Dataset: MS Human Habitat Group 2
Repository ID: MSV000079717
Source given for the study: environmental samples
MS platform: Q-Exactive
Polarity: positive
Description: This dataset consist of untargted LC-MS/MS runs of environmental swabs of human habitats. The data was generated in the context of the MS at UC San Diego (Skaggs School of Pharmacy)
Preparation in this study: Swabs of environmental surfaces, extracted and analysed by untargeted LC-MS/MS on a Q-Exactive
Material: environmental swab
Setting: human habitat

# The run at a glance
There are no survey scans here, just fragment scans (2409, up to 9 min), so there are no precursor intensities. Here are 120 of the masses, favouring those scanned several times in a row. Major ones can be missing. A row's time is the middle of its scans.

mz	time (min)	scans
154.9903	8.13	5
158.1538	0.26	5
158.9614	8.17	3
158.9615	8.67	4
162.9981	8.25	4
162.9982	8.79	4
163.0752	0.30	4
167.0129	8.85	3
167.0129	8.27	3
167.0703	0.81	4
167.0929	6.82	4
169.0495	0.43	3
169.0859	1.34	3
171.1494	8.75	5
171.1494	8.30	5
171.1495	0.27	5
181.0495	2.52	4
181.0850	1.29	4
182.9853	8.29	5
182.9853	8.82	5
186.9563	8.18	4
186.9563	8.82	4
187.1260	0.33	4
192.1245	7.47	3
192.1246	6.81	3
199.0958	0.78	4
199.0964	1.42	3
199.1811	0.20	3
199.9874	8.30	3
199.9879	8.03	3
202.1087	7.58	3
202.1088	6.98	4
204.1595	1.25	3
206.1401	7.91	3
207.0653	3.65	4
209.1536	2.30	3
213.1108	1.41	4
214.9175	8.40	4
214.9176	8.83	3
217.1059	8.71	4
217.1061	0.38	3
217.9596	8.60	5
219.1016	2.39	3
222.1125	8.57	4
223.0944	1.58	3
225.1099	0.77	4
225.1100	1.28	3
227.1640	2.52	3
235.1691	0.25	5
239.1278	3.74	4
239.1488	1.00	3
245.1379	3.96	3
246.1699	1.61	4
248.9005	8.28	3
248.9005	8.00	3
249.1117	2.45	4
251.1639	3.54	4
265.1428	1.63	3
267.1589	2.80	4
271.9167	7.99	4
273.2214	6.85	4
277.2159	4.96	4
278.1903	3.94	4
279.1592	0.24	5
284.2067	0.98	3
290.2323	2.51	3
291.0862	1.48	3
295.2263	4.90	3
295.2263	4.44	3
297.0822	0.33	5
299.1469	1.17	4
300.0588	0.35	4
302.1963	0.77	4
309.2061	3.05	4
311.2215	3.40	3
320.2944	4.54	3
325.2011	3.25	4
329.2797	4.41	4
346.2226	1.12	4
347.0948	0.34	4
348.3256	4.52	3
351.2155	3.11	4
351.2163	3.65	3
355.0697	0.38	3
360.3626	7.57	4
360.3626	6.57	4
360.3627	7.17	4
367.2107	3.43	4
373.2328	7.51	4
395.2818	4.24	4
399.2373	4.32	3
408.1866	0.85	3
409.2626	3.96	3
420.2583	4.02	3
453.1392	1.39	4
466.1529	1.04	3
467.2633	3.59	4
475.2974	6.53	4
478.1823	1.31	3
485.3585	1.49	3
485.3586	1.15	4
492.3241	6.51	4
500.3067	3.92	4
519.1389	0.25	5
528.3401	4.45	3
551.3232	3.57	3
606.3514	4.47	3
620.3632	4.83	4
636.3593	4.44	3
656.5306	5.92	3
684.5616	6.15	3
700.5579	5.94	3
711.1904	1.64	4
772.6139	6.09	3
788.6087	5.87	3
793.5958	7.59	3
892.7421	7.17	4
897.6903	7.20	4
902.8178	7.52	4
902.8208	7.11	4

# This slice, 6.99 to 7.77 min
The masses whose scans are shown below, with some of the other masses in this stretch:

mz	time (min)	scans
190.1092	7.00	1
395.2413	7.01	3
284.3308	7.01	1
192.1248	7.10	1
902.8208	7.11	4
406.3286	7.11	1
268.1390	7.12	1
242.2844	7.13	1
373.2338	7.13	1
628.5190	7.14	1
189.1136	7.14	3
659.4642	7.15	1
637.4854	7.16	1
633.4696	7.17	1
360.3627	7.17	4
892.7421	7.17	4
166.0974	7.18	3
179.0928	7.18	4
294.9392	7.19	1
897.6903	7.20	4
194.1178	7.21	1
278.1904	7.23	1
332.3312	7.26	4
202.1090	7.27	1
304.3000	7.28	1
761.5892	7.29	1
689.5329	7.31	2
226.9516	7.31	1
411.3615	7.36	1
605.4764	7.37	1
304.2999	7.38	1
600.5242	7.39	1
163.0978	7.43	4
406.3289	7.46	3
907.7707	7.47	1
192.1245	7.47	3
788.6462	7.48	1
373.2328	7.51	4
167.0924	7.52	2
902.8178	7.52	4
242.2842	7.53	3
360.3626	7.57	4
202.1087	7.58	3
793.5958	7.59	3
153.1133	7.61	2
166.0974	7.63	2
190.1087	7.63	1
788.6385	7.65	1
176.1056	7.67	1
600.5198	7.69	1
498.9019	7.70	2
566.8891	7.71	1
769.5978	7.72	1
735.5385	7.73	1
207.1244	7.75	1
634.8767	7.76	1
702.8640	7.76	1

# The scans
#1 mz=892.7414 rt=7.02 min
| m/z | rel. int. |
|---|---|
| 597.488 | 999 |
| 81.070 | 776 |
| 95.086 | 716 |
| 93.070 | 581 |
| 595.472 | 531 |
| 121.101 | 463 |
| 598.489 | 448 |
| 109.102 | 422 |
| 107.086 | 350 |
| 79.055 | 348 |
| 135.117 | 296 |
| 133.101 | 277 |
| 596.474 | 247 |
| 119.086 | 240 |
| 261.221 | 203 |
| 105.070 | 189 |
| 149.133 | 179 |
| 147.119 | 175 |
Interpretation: triacylglycerol; TG 54:8; C57H94O6; [M+NH4]+.
Assigned peaks: 79.055 C6H7+; 81.070 C6H9+; 93.070 C7H9+; 95.086 C7H11+; 105.070 C8H9+; 107.086 C8H11+; 109.102 C8H13+; 119.086 C9H11+; 121.101 C9H13+; 133.101 C10H13+; 135.117 C10H15+; 149.133 C11H17+; 261.221 C18H29O+; 595.472 C39H63O4+; 597.488 C39H65O4+

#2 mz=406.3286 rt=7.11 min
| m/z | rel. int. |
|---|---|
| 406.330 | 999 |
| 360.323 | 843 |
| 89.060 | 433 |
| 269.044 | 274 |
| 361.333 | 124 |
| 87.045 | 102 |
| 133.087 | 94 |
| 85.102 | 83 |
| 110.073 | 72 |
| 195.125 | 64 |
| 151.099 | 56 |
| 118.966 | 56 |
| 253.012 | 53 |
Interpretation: C23H45NNaO3+; most likely C23H45NO3 as [M+Na]+. No structure assigned. Another ion of the same compound would help confirm this.
Assigned peaks: 85.102 C6H13+; 87.045 C4H7O2+; 360.323 C22H43NNaO+ loss of CH2O2; 406.330 C23H45NNaO3+ (precursor)

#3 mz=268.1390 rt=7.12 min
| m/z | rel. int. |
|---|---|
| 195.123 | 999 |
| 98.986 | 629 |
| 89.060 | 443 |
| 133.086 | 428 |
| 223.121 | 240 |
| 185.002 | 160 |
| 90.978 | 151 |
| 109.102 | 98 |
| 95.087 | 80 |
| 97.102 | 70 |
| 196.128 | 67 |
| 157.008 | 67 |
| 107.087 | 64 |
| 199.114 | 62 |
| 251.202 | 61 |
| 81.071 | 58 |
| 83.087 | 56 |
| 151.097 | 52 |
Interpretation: Ion formula probably C10H22NO7+. This spectrum alone may not be enough to confirm it.
Assigned peaks: 89.060 C4H9O2+ loss of C6H13NO5; 95.087 C7H11+; 109.102 C8H13+; 133.086 C6H13O3+ loss of C4H9NO4; 151.097 C6H15O4+ loss of C4H7NO3; 195.123 C8H19O5+ loss of C2H3NO2

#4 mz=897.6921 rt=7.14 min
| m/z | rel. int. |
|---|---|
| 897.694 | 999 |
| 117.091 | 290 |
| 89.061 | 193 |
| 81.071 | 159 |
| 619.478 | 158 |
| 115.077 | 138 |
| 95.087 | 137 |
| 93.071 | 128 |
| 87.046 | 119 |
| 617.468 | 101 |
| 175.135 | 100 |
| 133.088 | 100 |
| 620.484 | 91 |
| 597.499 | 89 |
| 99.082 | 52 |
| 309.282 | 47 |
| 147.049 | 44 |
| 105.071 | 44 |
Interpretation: Ion formula C57H94NaO6+; adduct and structure open. This scan alone may not settle the call.

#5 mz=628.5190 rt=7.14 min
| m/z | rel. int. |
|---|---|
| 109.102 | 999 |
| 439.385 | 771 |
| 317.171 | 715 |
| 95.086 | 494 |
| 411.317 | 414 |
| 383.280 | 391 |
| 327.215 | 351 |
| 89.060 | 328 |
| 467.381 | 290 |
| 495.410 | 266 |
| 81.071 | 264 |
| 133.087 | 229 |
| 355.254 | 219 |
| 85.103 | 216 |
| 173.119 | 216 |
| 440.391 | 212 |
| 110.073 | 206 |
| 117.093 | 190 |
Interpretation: Small ions: 109.102 C8H13+, 95.086 C7H11+, 89.060 C4H9O2+. Commonly read as 89.060 (polyethylene glycol unit), though other structures fit.

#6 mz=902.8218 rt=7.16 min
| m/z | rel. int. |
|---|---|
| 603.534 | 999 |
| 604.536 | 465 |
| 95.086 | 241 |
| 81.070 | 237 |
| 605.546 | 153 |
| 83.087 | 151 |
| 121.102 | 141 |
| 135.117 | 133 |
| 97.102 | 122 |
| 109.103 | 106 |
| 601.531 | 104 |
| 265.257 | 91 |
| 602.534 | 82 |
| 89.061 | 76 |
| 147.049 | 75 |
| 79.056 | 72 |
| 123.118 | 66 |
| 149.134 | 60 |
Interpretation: Lipid: TG 54:3 (C57H104O6, [M+NH4]+). Sum composition; the individual chains are not resolved.
Assigned peaks: 81.070 C6H9+; 95.086 C7H11+; 97.102 C7H13+; 121.102 C9H13+; 135.117 C10H15+; 602.534 C35H72NO6+; 603.534 C39H71O4+

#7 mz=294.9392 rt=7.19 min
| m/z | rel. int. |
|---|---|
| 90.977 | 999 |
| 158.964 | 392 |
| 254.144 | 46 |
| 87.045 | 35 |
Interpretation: Likely salt cluster ion.

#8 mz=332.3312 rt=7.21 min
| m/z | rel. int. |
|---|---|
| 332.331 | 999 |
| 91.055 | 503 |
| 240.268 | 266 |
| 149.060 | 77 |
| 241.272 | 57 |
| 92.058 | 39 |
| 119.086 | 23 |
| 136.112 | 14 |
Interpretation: Ion formula C23H42N+; adduct and structure open. Likely class: Benzene and substituted derivatives.
Assigned peaks: 91.055 C7H7+; 119.086 C9H11+; 240.268 C16H34N+ loss of C7H8; 332.331 C23H42N+ (precursor)

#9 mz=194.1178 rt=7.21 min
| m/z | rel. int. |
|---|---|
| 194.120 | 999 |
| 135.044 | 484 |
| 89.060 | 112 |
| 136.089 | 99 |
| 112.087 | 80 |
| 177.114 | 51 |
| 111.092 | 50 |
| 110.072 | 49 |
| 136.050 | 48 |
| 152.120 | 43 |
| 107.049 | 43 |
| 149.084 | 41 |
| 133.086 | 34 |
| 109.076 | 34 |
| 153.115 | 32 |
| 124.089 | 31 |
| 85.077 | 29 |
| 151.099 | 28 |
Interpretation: Ranked ion formulas (unconfirmed): C11H16NO2+, score 0.44. Neutral losses: C3H9N to 135.044. Small ions: 107.049 C7H7O+, 89.060 C4H9O2+. Commonly read as 89.060 (polyethylene glycol unit), though other structures fit.

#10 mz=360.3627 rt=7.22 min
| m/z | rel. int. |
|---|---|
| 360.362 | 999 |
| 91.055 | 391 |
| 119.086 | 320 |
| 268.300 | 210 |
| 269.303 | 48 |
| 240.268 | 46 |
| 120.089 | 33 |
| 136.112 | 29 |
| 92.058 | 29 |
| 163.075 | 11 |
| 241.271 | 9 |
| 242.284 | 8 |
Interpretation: Ion formula C25H46N+; adduct and structure open. Likely class: Benzene and substituted derivatives.
Assigned peaks: 91.055 C7H7+; 119.086 C9H11+; 136.112 C9H14N+; 240.268 C16H34N+ loss of C9H12; 268.300 C18H38N+ loss of C7H8; 360.362 C25H46N+ (precursor)

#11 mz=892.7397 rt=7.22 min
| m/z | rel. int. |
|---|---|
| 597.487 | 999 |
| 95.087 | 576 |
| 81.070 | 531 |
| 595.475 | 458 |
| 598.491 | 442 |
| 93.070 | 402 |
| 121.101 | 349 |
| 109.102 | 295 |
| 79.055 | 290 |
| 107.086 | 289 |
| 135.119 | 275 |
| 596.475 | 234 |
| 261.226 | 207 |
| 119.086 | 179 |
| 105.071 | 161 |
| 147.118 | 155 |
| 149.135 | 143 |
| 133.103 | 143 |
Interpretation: [M+NH4]+ of TG 54:8, C57H94O6 (rule-based lipid annotation).
Assigned peaks: 79.055 C6H7+; 81.070 C6H9+; 93.070 C7H9+; 107.086 C8H11+; 109.102 C8H13+; 119.086 C9H11+; 121.101 C9H13+; 595.475 C39H63O4+; 597.487 C39H65O4+

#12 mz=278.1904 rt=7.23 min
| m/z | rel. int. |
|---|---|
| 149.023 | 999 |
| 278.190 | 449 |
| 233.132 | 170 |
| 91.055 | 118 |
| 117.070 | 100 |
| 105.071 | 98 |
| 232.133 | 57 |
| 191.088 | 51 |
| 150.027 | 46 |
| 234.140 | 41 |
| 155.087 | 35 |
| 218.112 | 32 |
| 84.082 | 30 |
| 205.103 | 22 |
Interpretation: Ion formula C20H24N+; adduct and structure open. Much of the strong signal is not assigned to this ion.

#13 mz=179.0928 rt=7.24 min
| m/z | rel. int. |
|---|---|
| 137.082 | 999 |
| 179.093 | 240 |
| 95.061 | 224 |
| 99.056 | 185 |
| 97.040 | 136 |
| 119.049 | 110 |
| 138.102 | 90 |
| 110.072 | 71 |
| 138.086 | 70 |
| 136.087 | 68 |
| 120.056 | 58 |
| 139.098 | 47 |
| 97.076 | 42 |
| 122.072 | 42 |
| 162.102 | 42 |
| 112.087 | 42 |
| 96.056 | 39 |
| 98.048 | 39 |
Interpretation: Ion formula C8H11N4O+; adduct and structure open.
Assigned peaks: 95.061 C5H7N2+ loss of C3H4N2O; 97.040 C4H5N2O+ loss of C4H6N2; 97.076 C5H9N2+ loss of C3H2N2O; 99.056 C4H7N2O+ loss of C4H4N2; 110.072 C5H8N3+ loss of C3H3NO; 112.087 C5H10N3+ loss of C3HNO; 120.056 C6H6N3+ loss of C2H5NO; 122.072 C6H8N3+ loss of C2H3NO; 136.087 C7H10N3+ loss of HNCO; 137.082 C6H9N4+ loss of C2H2O; 179.093 C8H11N4O+ (precursor)

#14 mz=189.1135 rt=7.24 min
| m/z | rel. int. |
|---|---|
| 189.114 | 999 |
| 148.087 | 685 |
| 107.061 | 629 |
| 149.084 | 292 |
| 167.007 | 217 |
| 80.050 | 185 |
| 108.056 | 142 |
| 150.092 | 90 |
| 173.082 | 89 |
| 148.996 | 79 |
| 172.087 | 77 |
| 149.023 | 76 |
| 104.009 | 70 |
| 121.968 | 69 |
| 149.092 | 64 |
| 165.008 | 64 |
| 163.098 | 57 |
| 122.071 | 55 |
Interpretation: Ion formula probably C10H13N4+.
Assigned peaks: 80.050 C5H6N+ loss of C5H7N3; 107.061 C6H7N2+ loss of C4H6N2; 108.056 C5H6N3+ loss of C5H7N; 122.071 C6H8N3+ loss of C4H5N; 148.087 C8H10N3+ loss of C2H3N; 163.098 C8H11N4+ loss of C2H2; 172.087 C10H10N3+ loss of NH3; 173.082 C9H9N4+ loss of CH4; 189.114 C10H13N4+ (precursor)

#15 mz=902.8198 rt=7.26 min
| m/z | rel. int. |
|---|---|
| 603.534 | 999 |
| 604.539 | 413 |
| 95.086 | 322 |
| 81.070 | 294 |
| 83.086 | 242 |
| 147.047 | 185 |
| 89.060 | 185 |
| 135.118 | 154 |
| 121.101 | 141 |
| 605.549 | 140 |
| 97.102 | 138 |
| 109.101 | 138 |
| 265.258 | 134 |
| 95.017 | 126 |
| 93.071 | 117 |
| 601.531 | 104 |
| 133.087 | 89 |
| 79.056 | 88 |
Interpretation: [M+NH4]+ of TG 54:3, C57H104O6 (rule-based lipid annotation). Only the total of carbons and double bonds is known.
Assigned peaks: 81.070 C6H9+; 83.086 C6H11+; 95.086 C7H11+; 97.102 C7H13+; 109.101 C8H13+; 121.101 C9H13+; 603.534 C39H71O4+; 605.549 C39H73O4+

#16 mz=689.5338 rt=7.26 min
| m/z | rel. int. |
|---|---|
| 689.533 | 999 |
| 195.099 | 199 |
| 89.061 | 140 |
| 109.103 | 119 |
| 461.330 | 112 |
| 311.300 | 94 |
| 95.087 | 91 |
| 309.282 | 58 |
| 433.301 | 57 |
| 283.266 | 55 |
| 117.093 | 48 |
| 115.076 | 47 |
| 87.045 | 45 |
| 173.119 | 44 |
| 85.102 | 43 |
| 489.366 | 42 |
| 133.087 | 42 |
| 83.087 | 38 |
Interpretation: Small ions: 115.076 C6H11O2+.

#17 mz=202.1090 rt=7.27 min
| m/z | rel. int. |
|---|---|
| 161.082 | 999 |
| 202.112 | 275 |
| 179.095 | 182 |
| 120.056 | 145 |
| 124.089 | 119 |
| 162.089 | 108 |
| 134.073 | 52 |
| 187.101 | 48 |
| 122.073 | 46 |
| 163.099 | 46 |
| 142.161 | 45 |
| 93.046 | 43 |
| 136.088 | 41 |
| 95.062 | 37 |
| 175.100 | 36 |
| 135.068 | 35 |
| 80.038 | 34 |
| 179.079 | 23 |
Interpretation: Ion formula C10H12N5+; adduct and structure open. Another ion of the same compound would help confirm this.
Assigned peaks: 120.056 C6H6N3+ loss of C4H6N2; 161.082 C8H9N4+ loss of C2H3N; 162.089 C8H10N4+•

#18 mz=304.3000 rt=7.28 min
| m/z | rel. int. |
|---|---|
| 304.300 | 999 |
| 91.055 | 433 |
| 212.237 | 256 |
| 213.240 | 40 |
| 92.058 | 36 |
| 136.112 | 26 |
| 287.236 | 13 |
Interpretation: Ion formula C21H38N+; adduct and structure open. Likely class: Benzene and substituted derivatives.
Assigned peaks: 91.055 C7H7+; 136.112 C9H14N+ loss of C12H24; 212.237 C14H30N+ loss of C7H8; 304.300 C21H38N+ (precursor)

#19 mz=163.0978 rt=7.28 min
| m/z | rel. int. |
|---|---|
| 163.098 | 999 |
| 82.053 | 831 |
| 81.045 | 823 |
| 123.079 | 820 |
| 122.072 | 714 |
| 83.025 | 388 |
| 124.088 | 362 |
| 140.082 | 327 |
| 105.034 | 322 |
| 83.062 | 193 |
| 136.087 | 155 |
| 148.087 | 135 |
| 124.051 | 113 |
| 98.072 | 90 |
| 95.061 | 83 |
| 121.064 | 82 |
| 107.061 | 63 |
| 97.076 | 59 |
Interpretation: Ion formula C8H11N4+; adduct and structure open.
Assigned peaks: 81.045 C4H5N2+ loss of C4H6N2; 95.061 C5H7N2+ loss of C3H4N2; 97.076 C5H9N2+ loss of C3H2N2; 98.072 C4H8N3+ loss of C4H3N; 107.061 C6H7N2+ loss of C2H4N2; 122.072 C6H8N3+ loss of C2H3N; 124.088 C6H10N3+ loss of C2HN; 136.087 C7H10N3+ loss of HCN; 163.098 C8H11N4+ (precursor)

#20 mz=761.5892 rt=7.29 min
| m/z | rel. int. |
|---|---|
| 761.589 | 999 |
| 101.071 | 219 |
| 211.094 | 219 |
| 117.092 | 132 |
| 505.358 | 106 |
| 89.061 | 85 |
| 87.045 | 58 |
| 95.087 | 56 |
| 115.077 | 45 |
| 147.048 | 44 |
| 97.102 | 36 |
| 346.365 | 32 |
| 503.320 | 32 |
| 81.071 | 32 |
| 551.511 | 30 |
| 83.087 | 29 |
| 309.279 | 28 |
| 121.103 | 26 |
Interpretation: Small ions: 101.071 C4H9N2O+.

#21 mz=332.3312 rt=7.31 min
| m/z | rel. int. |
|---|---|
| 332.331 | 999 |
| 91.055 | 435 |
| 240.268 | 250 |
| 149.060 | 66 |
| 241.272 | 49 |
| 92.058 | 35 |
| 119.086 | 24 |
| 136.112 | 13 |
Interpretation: Ion formula C23H42N+; adduct and structure open. Likely class: Benzene and substituted derivatives.
Assigned peaks: 91.055 C7H7+; 119.086 C9H11+; 240.268 C16H34N+ loss of C7H8; 332.331 C23H42N+ (precursor)

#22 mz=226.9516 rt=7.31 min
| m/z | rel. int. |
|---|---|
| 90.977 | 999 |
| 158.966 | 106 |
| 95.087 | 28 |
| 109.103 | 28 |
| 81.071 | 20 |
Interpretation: Likely salt cluster ion.

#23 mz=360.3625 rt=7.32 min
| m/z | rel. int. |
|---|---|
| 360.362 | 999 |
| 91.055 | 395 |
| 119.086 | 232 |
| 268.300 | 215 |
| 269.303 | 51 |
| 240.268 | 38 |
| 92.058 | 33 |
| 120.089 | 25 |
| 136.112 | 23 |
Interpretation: Ion formula C25H46N+; adduct and structure open. Likely class: Benzene and substituted derivatives.
Assigned peaks: 91.055 C7H7+; 119.086 C9H11+; 136.112 C9H14N+; 240.268 C16H34N+ loss of C9H12; 268.300 C18H38N+ loss of C7H8; 360.362 C25H46N+ (precursor)

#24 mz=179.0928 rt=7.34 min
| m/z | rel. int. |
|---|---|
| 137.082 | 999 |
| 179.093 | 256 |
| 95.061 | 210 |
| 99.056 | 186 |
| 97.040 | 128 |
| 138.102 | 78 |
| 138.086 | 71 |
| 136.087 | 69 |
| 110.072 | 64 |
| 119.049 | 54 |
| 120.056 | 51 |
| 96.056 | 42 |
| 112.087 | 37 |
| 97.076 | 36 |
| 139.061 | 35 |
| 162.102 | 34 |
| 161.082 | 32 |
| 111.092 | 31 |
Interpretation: Ion formula C8H11N4O+; adduct and structure open.
Assigned peaks: 95.061 C5H7N2+ loss of C3H4N2O; 96.056 C4H6N3+ loss of C4H5NO; 97.040 C4H5N2O+ loss of C4H6N2; 99.056 C4H7N2O+ loss of C4H4N2; 110.072 C5H8N3+ loss of C3H3NO; 120.056 C6H6N3+ loss of C2H5NO; 136.087 C7H10N3+ loss of HNCO; 137.082 C6H9N4+ loss of C2H2O; 179.093 C8H11N4O+ (precursor)

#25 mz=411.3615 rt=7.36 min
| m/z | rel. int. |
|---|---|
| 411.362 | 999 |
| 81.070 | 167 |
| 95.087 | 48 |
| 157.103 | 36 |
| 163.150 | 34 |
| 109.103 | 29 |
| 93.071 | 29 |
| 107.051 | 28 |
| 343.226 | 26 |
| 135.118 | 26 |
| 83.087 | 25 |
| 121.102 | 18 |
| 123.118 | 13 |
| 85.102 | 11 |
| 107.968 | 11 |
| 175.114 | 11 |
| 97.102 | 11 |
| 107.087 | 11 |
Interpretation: Small ions: 121.102 C9H13+, 81.070 C6H9+.

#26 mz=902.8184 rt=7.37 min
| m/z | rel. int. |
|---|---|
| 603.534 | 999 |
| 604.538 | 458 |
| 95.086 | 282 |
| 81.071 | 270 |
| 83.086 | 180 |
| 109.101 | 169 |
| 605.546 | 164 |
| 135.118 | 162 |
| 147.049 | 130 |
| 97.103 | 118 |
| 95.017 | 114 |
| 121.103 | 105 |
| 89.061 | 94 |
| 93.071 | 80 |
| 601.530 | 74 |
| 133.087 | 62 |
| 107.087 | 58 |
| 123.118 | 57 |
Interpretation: Lipid: TG 54:3 (C57H104O6, [M+NH4]+). Only the total of carbons and double bonds is known.
Assigned peaks: 83.086 C6H11+; 95.086 C7H11+; 107.087 C8H11+; 109.101 C8H13+; 123.118 C9H15+; 603.534 C39H71O4+

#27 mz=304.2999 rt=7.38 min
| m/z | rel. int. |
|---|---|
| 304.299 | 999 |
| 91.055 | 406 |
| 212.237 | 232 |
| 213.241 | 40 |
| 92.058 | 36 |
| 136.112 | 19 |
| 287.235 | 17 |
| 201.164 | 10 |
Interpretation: [M]+ of C21H38N: Benzododecinium, CCCCCCCCCCCC[N+](C)(C)Cc1ccccc1, or an isomer much like it. Likely class: Benzene and substituted derivatives.
Assigned peaks: 91.055 C7H7+; 136.112 C9H14N+ loss of C12H24; 212.237 C14H30N+ loss of C7H8; 304.299 C21H38N+ (precursor)

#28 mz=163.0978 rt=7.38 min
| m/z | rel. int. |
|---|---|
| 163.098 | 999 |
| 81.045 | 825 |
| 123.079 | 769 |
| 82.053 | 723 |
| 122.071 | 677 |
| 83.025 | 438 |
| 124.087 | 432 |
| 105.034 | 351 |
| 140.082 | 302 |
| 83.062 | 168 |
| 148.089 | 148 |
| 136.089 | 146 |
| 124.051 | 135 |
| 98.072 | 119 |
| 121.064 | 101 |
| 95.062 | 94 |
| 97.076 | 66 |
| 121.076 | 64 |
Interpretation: Ion formula C8H11N4+; adduct and structure open.
Assigned peaks: 81.045 C4H5N2+ loss of C4H6N2; 97.076 C5H9N2+ loss of C3H2N2; 98.072 C4H8N3+ loss of C4H3N; 121.064 C6H7N3+•; 121.076 C7H9N2+ loss of CH2N2; 122.071 C6H8N3+ loss of C2H3N; 124.087 C6H10N3+ loss of C2HN; 163.098 C8H11N4+ (precursor)

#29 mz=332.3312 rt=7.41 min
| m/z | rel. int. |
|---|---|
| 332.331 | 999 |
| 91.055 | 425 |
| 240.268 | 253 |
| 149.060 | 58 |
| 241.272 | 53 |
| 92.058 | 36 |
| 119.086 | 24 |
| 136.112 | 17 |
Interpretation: Ion formula C23H42N+; adduct and structure open. Likely class: Benzene and substituted derivatives.
Assigned peaks: 91.055 C7H7+; 119.086 C9H11+; 240.268 C16H34N+ loss of C7H8; 332.331 C23H42N+ (precursor)

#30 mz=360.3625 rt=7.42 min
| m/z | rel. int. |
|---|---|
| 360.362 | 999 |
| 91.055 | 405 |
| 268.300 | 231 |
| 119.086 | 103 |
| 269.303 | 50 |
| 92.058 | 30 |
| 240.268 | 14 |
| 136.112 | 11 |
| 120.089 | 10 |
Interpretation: Ion formula C25H46N+; adduct and structure open. Likely class: Benzene and substituted derivatives.
Assigned peaks: 91.055 C7H7+; 119.086 C9H11+; 268.300 C18H38N+ loss of C7H8; 360.362 C25H46N+ (precursor)

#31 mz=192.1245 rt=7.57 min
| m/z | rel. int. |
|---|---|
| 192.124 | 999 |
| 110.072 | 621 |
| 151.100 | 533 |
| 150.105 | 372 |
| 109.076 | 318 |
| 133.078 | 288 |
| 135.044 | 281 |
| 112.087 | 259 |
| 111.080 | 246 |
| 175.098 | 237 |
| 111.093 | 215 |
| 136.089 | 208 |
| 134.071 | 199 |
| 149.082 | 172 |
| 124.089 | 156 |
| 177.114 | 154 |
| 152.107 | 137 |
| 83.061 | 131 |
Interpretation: Ion formula C9H14N5+; adduct and structure open. This scan alone may not settle the call.

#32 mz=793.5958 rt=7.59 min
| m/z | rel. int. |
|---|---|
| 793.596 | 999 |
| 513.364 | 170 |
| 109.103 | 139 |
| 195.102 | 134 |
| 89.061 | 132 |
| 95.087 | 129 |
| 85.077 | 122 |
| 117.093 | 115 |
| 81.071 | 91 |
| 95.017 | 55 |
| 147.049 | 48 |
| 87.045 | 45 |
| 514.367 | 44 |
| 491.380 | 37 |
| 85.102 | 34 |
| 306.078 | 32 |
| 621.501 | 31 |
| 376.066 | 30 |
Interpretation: Ion formula probably C43H86O10P+.

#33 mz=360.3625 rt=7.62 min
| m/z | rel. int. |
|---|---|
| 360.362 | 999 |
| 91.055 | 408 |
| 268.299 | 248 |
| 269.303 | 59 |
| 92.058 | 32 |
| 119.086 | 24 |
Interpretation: Likely Cetalkonium, CCCCCCCCCCCCCCCC[N+](C)(C)Cc1ccccc1 or a close isomer (C25H46N, [M]+). Likely class: Benzene and substituted derivatives.
Assigned peaks: 91.055 C7H7+; 119.086 C9H11+; 268.299 C18H38N+ loss of C7H8; 360.362 C25H46N+ (precursor)

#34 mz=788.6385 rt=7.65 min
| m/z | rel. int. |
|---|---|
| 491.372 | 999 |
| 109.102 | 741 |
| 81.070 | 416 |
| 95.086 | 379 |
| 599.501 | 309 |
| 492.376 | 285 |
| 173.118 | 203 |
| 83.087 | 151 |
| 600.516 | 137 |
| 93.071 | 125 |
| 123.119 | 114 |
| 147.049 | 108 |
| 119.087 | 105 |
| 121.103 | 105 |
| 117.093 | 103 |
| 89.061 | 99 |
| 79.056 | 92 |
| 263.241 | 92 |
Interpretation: Small ions: 173.118 C9H17O3+, 109.102 C8H13+, 95.086 C7H11+, 81.070 C6H9+.

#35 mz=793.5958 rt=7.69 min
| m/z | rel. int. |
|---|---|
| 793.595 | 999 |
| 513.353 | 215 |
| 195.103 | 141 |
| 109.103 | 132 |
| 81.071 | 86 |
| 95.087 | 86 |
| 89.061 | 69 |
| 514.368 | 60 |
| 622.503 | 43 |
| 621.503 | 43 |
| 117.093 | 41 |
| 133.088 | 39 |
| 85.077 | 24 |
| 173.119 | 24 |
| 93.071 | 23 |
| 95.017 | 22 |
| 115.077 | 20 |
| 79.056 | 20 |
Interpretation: Ion formula probably C43H86O10P+.

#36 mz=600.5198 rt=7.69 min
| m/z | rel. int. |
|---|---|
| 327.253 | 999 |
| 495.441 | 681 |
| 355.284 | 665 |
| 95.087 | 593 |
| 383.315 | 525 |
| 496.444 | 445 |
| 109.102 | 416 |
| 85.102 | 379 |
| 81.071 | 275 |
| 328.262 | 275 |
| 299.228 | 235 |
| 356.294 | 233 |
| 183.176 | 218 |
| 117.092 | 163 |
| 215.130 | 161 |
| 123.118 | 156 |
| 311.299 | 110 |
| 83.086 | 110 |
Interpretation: Ion formula probably C35H70NO6+. This spectrum alone may not be enough to confirm it.
Assigned peaks: 83.086 C6H11+; 85.102 C6H13+; 109.102 C8H13+; 117.092 C6H13O2+; 123.118 C9H15+; 215.130 C14H17NO+•; 327.253 C19H35O4+; 355.284 C21H39O4+; 383.315 C23H43O4+; 495.441 C31H59O4+ loss of C4H11NO2

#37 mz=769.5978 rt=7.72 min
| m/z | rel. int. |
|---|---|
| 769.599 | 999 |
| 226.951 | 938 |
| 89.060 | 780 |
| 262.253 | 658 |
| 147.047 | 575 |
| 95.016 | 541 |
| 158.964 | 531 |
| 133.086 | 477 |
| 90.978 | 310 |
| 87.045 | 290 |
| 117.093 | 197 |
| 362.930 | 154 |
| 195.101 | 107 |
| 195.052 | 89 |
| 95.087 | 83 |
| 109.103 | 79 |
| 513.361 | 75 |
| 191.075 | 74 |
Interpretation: Small ions: 133.086 C6H13O3+, 89.060 C4H9O2+. Commonly read as 133.086 (polyethylene glycol unit), 89.060 (polyethylene glycol unit), though other structures fit.

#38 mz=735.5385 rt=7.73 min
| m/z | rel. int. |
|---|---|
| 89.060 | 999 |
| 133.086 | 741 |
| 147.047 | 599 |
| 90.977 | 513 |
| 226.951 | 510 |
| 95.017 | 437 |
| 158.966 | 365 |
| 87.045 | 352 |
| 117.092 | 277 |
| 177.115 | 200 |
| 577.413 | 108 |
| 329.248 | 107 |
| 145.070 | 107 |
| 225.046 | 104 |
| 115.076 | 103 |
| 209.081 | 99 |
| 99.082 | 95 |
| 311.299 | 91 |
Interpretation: Small ions: 133.086 C6H13O3+, 89.060 C4H9O2+. Commonly read as 133.086 (polyethylene glycol unit), 89.060 (polyethylene glycol unit), though other structures fit.

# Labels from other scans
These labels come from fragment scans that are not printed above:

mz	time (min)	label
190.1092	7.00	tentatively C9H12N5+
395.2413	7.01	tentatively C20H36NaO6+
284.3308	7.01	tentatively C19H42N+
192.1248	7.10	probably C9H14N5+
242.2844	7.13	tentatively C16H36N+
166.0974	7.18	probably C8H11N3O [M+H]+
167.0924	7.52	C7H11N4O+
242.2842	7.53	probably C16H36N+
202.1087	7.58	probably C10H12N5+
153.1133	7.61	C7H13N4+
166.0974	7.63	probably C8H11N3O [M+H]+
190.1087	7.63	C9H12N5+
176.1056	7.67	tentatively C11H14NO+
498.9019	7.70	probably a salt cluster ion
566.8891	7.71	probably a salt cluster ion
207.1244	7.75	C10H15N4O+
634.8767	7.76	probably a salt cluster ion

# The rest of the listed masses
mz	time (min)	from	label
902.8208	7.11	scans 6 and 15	TG 54:3, C57H104O6 [M+NH4]+
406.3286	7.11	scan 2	probably C23H45NO3 [M+Na]+
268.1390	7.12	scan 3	tentatively C10H22NO7+
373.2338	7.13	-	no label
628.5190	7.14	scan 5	no label
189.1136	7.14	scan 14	tentatively C10H13N4+
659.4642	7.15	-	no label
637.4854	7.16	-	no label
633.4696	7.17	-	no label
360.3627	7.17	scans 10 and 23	C25H46N+
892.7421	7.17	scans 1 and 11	TG 54:8, C57H94O6 [M+NH4]+
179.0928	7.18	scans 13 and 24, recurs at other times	C8H11N4O+ (perhaps background, or a peak's tail)
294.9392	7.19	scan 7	probably a salt cluster ion
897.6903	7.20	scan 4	probably C57H94NaO6+
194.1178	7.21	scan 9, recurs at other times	no label (perhaps background, or a peak's tail)
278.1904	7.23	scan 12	probably C20H24N+ (the spectrum may be mixed)
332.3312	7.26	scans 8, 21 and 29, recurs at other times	C23H42N+ (perhaps background, or a peak's tail)
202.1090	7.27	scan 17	probably C10H12N5+
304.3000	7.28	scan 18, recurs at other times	C21H38N+ (perhaps background, or a peak's tail)
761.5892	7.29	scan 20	no label
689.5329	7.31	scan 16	no label
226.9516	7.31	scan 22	probably a salt cluster ion
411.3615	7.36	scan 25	no label
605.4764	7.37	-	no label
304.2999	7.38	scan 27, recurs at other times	Benzododecinium or an isomer, C21H38N [M]+, usually a lab contaminant (perhaps background, or a peak's tail)
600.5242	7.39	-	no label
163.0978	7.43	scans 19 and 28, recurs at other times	C8H11N4+ (perhaps background, or a peak's tail)
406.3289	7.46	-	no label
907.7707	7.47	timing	probably [M+Na]+ of the molecule that gives 902.8178 (TG 54:3)
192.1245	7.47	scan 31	probably C9H14N5+
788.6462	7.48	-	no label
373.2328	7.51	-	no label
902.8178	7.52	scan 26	TG 54:3, C57H104O6 [M+NH4]+
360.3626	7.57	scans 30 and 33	likely Cetalkonium or an isomer, C25H46N [M]+, usually a lab contaminant
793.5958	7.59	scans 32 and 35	tentatively C43H86O10P+
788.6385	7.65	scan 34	no label
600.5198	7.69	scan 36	tentatively C35H70NO6+
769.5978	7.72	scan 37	no label
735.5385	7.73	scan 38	no label
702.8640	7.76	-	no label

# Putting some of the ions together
- At 7.52 min, 2 masses probably come from one molecule, TG 54:3 (C57H104O6): 902.8178 [M+NH4]+ and 907.7707 [M+Na]+.